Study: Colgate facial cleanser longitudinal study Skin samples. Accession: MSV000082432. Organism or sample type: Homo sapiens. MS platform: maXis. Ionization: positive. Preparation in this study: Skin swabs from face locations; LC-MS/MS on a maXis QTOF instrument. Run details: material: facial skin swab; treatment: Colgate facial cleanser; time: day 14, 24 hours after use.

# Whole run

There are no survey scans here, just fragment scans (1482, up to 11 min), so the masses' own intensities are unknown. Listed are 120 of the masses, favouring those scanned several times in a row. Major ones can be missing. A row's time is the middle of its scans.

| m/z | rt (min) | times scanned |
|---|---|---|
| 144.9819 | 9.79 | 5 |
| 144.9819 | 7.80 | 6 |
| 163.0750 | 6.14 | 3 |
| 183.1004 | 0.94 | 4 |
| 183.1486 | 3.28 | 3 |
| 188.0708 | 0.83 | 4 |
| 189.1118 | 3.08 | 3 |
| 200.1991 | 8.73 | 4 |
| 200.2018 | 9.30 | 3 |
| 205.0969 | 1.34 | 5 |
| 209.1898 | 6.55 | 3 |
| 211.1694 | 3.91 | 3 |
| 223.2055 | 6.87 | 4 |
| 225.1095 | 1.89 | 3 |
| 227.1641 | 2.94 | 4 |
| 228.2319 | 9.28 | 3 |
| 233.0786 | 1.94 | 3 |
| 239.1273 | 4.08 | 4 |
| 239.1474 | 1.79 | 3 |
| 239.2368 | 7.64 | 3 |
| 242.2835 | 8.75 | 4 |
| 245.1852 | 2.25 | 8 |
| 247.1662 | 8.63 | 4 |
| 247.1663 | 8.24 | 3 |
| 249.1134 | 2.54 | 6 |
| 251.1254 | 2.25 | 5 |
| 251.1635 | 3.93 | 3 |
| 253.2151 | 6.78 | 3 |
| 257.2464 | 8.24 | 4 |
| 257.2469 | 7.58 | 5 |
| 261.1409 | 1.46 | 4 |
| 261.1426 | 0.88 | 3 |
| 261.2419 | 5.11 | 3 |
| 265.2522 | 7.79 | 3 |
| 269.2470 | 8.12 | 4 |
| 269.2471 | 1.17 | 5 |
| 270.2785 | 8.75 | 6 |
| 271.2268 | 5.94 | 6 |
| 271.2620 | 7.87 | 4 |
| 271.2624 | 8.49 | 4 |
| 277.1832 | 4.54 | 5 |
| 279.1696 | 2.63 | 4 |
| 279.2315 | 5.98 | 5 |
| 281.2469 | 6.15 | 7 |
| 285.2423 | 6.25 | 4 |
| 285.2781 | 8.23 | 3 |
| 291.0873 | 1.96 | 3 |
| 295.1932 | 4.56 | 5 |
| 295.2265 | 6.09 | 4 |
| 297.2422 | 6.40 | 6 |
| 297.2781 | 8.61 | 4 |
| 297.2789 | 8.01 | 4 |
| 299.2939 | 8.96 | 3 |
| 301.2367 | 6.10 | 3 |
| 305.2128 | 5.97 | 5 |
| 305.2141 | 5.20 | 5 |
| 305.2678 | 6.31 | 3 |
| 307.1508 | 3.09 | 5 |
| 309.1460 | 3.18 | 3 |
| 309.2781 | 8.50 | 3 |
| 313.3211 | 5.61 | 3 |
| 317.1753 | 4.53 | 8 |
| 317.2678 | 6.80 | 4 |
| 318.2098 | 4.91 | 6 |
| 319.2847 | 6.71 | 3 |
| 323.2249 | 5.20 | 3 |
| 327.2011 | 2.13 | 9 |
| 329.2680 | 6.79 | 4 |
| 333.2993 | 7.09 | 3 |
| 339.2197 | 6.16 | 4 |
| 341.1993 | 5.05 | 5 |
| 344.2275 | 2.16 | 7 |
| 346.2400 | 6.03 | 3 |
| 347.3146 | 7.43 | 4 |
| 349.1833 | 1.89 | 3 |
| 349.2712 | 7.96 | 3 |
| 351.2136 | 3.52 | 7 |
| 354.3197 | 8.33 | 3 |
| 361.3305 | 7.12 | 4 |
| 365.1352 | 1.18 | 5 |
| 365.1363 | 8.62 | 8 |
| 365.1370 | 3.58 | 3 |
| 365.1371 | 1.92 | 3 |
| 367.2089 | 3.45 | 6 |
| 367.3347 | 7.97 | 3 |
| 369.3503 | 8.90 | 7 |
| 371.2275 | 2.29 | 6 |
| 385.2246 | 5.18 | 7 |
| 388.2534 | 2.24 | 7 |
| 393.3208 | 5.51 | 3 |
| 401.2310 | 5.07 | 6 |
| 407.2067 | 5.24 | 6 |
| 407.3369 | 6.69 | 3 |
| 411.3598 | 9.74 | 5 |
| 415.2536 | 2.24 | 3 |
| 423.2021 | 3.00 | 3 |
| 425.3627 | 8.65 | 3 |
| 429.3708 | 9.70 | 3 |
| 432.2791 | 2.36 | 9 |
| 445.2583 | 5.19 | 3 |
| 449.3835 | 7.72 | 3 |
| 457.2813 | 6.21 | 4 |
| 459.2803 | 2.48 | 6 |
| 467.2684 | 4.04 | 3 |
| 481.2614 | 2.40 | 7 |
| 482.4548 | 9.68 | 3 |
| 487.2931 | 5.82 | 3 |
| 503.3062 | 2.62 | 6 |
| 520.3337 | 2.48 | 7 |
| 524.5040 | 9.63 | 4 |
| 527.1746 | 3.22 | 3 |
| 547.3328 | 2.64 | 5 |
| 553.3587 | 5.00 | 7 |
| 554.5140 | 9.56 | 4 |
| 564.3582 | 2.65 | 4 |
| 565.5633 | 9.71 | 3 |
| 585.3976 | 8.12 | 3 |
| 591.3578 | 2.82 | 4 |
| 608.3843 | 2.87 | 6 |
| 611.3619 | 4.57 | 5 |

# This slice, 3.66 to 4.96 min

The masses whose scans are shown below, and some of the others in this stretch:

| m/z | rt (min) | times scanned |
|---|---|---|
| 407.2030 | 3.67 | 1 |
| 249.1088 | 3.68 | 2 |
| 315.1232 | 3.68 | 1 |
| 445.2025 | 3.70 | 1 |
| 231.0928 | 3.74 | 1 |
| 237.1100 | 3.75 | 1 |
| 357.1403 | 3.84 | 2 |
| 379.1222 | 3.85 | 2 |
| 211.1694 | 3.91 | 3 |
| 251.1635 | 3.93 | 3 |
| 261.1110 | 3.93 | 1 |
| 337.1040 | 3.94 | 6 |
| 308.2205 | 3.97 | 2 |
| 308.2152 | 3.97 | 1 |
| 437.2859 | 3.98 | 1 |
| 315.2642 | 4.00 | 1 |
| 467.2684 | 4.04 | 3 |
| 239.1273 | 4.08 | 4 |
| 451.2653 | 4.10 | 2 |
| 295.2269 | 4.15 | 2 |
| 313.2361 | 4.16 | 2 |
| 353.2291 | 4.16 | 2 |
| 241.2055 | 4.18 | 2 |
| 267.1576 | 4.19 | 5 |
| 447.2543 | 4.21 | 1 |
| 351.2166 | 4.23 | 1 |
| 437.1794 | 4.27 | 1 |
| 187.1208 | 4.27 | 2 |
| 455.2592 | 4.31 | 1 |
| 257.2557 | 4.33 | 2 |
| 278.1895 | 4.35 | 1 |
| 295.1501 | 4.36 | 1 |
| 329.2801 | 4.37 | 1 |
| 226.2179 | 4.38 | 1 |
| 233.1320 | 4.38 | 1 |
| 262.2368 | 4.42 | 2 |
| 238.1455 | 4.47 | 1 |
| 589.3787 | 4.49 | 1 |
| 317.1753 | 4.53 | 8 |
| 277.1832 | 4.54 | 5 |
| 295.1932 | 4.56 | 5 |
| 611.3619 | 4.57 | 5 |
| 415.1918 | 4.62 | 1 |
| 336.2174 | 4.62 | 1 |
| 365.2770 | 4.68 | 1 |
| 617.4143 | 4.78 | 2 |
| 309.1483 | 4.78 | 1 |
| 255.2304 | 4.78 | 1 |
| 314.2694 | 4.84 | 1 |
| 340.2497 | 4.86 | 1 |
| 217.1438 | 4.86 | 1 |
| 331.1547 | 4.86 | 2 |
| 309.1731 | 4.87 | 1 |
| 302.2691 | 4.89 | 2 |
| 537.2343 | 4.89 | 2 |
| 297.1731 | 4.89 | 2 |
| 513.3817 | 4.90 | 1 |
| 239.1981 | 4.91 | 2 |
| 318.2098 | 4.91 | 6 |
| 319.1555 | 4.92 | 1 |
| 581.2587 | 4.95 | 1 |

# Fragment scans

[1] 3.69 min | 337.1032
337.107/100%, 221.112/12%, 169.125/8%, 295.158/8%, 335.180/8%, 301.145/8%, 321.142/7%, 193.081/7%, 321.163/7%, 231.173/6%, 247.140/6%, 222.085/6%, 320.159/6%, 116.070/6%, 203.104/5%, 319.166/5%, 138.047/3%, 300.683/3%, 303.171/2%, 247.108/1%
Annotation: Best ion formula, uncertain: C18H18NaO5+. This ion alone may not settle the call.

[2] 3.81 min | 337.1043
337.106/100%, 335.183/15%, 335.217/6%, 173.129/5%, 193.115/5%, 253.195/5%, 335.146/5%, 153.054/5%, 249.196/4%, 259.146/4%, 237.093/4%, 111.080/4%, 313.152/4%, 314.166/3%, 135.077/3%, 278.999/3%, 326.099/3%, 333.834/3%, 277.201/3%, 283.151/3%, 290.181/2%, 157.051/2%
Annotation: Best ion formula, uncertain: C18H18NaO5+. This ion alone may not settle the call.

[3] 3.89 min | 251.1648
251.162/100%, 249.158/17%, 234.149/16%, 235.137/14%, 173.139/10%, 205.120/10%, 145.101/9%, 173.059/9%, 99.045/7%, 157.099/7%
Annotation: Best ion formula, uncertain: C15H23O3+. A better scan would help confirm this.

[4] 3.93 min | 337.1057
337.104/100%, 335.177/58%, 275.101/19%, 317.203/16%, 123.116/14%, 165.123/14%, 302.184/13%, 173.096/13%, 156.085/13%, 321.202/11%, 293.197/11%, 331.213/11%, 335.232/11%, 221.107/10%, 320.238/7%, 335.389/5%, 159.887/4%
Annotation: Best ion formula, uncertain: C18H18NaO5+. This ion alone may not settle the call.

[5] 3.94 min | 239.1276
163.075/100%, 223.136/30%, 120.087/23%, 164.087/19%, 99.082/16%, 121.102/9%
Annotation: Best ion formula, uncertain: C13H19O4+.
Peak assignments: m/z 121.102 C9H13+; m/z 163.075 C10H11O2+ loss of C3H8O2

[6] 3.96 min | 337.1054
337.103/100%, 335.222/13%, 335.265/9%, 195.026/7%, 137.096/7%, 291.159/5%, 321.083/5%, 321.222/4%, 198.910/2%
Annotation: Best ion formula, uncertain: C18H18NaO5+. This ion alone may not settle the call.

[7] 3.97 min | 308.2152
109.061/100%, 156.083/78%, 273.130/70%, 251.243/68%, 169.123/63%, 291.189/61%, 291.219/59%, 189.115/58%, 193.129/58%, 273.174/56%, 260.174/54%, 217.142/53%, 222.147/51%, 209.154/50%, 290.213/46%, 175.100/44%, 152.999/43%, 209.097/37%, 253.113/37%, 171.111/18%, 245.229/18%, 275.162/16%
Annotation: Mass differences fit NH3 to 291.189.

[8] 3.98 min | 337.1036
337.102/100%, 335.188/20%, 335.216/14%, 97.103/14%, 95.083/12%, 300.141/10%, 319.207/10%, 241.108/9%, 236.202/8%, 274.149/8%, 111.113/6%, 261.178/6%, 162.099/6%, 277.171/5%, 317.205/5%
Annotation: Best ion formula, uncertain: C18H18NaO5+. This ion alone may not settle the call.

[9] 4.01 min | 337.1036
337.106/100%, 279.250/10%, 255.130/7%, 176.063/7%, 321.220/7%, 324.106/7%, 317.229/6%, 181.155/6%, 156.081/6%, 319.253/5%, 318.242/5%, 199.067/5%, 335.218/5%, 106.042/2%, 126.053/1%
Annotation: Best ion formula, uncertain: C18H18NaO5+. This ion alone may not settle the call.

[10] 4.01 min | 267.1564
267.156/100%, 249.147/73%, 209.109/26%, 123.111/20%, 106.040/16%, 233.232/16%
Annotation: Best ion formula, uncertain: C13H24NaO4+.
Candidates for C13H24O4 [M+Na]+, with the chance of each: 6-(1-hydroxybutyl)-2,2,6-trimethyloxane-3-carboxylic acid, CCCC(O)C1(C)CCC(C(=O)O)C(C)(C)O1 (0.15); CC(C)C(O)C1(C)CCC(C(=O)O)C(C)(C)O1 (0.05); not listed (0.80)
Peak assignments: m/z 249.147 C13H22NaO3+ loss of H2O; m/z 267.156 C13H24NaO4+ (precursor)

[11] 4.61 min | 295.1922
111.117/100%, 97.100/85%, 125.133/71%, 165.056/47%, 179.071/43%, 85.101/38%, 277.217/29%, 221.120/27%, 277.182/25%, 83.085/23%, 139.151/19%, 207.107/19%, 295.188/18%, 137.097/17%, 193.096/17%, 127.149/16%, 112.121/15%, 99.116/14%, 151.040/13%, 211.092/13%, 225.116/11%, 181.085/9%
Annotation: Best ion formula, uncertain: C14H31O4S+.
Candidates for C14H30O4S [M+H]+, with the chance of each: sodium-tetradecyl-sulfate, CCCCC(CC)CCC(CC(C)C)OS(=O)(=O)O (0.32); 6-hydroxytetradecane-4-sulfonic acid, CCCCCCCCC(O)CC(CCC)S(=O)(=O)O (0.04); 5-hydroxytetradecane-7-sulfonic acid, CCCCCCCC(CC(O)CCCC)S(=O)(=O)O (0.04); not listed (0.60)
Peak assignments: m/z 83.085 C6H11+; m/z 85.101 C6H13+; m/z 97.100 C7H13+; m/z 99.116 C7H15+; m/z 111.117 C8H15+; m/z 125.133 C9H17+; m/z 137.097 C9H13O+; m/z 221.120 C10H21O3S+ loss of C4H10O; m/z 225.116 C9H21O4S+ loss of C5H10; m/z 277.182 C14H29O3S+ loss of H2O

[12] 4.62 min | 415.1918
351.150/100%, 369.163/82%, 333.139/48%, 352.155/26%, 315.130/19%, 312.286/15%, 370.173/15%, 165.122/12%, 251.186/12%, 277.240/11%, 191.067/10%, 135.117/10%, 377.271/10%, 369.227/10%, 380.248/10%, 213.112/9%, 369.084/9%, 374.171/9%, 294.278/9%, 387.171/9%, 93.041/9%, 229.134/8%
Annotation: Mass differences fit CH3NO to 370.173. By mass alone: 135.117 C10H15+.

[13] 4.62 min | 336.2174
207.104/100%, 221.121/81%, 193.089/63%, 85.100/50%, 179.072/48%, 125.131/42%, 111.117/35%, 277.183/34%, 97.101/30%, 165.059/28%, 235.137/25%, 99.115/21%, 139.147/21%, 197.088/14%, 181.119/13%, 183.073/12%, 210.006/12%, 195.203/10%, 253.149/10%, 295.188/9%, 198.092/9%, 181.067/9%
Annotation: By mass alone: 139.147 C10H19+, 125.131 C9H17+, 111.117 C8H15+, 99.115 C7H15+, 97.101 C7H13+, 85.100 C6H13+.

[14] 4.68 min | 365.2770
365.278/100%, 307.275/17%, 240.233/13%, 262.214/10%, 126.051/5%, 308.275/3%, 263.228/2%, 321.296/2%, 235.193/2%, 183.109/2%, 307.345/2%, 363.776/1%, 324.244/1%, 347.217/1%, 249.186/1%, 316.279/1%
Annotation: [M+Na]+ of C19H38N2O3; probably Lauramidopropyl betaine, CCCCCCCCCCCC(=O)NCCC[N+](C)(C)CC(=O)[O-] or a near isomer. A better scan would help confirm this.
Peak assignments: m/z 183.109 C7H16N2NaO2+; m/z 240.233 C15H30NO+; m/z 249.186 C16H25O2+; m/z 307.275 C19H35N2O+; m/z 365.278 C19H38N2NaO3+ (precursor)

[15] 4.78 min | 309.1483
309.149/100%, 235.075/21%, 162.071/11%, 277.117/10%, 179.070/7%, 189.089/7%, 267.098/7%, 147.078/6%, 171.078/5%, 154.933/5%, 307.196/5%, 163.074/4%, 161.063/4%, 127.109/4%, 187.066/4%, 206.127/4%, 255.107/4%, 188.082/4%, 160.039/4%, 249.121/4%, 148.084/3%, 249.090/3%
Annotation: Best ion formula, uncertain: C20H21O3+.

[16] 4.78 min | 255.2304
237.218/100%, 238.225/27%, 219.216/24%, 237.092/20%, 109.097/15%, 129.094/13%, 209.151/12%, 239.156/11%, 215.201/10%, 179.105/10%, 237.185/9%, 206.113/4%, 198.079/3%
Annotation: C16H31O2+; most likely C16H30O2 as [M+H]+. No structure assigned.

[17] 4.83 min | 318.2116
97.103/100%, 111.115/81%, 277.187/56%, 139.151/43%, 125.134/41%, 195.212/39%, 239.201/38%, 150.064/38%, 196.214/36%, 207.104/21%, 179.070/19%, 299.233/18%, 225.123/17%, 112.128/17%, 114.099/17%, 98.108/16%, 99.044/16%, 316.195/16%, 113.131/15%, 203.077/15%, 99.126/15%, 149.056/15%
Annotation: Best ion formula, uncertain: C16H32NO3S+. A better scan would help confirm this. Some main peaks are unassigned, so the spectrum may be mixed.

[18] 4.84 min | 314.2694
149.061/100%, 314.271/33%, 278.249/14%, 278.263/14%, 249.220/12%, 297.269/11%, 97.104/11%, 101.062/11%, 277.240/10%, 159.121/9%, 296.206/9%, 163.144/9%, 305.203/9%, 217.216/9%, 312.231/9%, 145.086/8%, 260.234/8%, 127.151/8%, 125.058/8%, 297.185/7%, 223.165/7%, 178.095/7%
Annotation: Best ion formula, uncertain: C18H36NO3+.

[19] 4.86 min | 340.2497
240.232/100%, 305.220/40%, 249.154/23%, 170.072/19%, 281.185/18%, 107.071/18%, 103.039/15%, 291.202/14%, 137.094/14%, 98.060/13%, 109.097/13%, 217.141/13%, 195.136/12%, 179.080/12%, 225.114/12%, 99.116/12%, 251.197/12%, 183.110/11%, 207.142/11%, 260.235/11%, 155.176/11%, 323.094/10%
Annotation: By mass alone: 103.039 C4H7O3+, 99.116 C7H15+.

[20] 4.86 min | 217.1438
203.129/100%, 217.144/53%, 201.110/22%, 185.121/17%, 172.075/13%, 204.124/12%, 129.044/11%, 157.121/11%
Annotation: C11H21O4+; most likely C11H20O4 as [M+H]+. No structure assigned. A better scan would help confirm this.
Candidates for C11H20O4 [M+H]+, with the chance of each: Dimethyl azelate, COC(=O)CCCCCCCC(=O)OC (0.37); Undecanedioic acid, O=C(O)CCCCCCCCCC(=O)O (0.05); 10-Methoxy-10-oxodecanoic acid, COC(=O)CCCCCCCCC(=O)O (0.04); not listed (0.54)
Peak assignments: m/z 201.110 C10H17O4+ loss of CH4; m/z 203.129 C10H19O4+ loss of CH2; m/z 217.144 C11H21O4+ (precursor)

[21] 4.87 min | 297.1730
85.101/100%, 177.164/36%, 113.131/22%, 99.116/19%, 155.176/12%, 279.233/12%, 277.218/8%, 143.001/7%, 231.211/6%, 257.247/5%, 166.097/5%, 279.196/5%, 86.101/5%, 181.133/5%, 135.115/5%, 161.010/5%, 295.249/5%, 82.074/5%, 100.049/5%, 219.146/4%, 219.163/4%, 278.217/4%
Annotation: By mass alone: 113.131 C8H17+, 99.116 C7H15+, 85.101 C6H13+.

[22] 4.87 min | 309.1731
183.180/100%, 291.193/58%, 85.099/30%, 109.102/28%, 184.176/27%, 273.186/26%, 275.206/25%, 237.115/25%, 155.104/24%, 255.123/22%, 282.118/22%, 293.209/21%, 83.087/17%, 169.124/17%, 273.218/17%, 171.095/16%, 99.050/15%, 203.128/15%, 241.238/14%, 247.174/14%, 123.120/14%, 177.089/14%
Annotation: Ion formula C14H29O5S+; adduct and structure open. A better scan would help confirm this. Some main peaks are unassigned, so the spectrum may be mixed.

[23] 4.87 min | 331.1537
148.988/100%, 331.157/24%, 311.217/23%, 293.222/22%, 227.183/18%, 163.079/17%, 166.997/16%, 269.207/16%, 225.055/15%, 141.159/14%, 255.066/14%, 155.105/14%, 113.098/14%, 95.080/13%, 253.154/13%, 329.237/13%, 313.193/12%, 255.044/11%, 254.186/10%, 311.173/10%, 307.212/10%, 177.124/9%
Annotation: Best ion formula, uncertain: C14H28NaO5S+. A better scan would help confirm this.

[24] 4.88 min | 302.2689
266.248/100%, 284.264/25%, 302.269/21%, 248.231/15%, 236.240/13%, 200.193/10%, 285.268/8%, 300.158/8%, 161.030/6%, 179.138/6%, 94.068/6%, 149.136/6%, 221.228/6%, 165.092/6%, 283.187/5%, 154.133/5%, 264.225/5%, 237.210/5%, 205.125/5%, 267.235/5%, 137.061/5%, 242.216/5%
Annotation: Best ion formula, uncertain: C17H36NO3+.
Candidates for C17H35NO3 [M+H]+, with the chance of each: 2-dodecyl-5-(hydroxymethyl)pyrrolidine-3,4-diol, CCCCCCCCCCCCC1NC(CO)C(O)C1O (0.09); 2-(1-hydroxytridecyl)pyrrolidine-3,4-diol, CCCCCCCCCCCCC(O)C1NCC(O)C1O (0.07); 2-(hydroxymethyl)-6-undecylpiperidine-3,4-diol, CCCCCCCCCCCC1CC(O)C(O)C(CO)N1 (0.06); 2-dodecylpiperidine-3,4,5-triol, CCCCCCCCCCCCC1NCC(O)C(O)C1O (0.05); not listed (0.73)
Peak assignments: m/z 266.248 C17H32NO+ loss of 2 H2O; m/z 302.269 C17H36NO3+ (precursor)

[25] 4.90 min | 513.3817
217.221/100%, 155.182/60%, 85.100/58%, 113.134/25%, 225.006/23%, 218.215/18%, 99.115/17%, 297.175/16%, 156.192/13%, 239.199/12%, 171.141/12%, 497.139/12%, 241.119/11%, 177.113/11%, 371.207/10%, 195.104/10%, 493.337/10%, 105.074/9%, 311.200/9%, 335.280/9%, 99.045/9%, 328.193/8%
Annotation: By mass alone: 113.134 C8H17+, 99.045 C5H7O2+, 85.100 C6H13+.

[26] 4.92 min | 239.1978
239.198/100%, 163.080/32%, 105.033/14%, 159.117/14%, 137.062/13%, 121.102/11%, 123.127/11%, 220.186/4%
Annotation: Unknown.

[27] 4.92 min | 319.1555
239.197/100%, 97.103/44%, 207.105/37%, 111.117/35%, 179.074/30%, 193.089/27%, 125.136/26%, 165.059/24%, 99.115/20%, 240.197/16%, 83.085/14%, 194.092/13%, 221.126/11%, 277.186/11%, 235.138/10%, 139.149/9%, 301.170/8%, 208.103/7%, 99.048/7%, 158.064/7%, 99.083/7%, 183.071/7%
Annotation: Mass differences fit SO3 to 239.197. By mass alone: 139.149 C10H19+, 111.117 C8H15+, 83.085 C6H11+.

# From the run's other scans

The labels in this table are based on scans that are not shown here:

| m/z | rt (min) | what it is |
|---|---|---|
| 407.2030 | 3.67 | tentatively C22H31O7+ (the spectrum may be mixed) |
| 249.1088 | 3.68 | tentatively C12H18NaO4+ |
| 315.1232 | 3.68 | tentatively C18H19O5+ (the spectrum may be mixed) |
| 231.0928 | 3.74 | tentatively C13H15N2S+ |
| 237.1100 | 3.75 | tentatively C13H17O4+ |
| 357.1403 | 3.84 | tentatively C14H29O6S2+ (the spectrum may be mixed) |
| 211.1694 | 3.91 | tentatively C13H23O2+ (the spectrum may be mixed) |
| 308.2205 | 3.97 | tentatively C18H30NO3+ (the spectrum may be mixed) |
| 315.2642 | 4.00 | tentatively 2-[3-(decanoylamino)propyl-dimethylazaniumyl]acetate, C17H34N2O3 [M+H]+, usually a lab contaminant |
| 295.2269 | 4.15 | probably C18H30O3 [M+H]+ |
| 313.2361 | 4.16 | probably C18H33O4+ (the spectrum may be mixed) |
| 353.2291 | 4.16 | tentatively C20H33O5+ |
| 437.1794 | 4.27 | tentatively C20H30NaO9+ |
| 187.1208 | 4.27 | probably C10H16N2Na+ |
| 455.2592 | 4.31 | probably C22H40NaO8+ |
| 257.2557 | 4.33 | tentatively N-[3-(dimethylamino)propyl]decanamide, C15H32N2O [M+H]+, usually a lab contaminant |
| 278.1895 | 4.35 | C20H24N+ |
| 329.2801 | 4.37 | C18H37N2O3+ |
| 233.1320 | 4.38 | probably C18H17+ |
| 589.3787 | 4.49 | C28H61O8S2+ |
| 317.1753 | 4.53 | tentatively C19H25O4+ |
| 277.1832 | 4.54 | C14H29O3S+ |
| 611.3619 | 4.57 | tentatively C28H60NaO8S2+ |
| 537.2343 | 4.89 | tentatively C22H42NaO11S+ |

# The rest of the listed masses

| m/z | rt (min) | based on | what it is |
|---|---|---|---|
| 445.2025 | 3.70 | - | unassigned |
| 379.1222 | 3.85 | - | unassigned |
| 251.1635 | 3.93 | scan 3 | tentatively C15H23O3+ |
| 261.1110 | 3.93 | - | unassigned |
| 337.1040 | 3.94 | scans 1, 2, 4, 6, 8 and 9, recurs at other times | tentatively C18H18NaO5+ (perhaps background, or a peak's tail) |
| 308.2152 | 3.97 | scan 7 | unassigned |
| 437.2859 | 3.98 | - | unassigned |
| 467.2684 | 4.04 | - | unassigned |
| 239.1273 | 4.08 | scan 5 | tentatively C13H19O4+ |
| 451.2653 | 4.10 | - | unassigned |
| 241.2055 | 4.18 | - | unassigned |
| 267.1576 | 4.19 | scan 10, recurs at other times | tentatively C13H24NaO4+ (perhaps background, or a peak's tail) |
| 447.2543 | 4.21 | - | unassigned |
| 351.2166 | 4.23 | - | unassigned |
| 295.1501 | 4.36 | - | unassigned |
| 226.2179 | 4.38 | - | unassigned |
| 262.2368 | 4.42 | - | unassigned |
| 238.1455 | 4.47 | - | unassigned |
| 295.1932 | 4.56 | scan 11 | tentatively C14H31O4S+ |
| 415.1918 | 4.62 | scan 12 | unassigned |
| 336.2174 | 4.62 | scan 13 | unassigned |
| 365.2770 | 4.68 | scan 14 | likely Lauramidopropyl betaine or an isomer, C19H38N2O3 [M+Na]+, usually a lab contaminant |
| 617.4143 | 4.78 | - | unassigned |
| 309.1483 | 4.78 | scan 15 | tentatively C20H21O3+ |
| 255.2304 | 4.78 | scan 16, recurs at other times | probably C16H30O2 [M+H]+ (perhaps background, or a peak's tail) |
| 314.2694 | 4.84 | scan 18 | tentatively C18H36NO3+ |
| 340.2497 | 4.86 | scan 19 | unassigned |
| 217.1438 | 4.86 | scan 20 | probably C11H20O4 [M+H]+ |
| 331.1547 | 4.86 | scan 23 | tentatively C14H28NaO5S+ |
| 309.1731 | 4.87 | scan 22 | probably C14H29O5S+ (the spectrum may be mixed) |
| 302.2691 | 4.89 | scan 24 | tentatively C17H36NO3+ |
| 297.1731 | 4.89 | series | likely an ethoxylated polymer, one of a series 44.026 Da apart in neutral mass |
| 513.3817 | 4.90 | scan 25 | unassigned |
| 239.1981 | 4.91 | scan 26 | unassigned |
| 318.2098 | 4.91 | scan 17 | tentatively C16H32NO3S+ (the spectrum may be mixed) |
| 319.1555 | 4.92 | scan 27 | unassigned |
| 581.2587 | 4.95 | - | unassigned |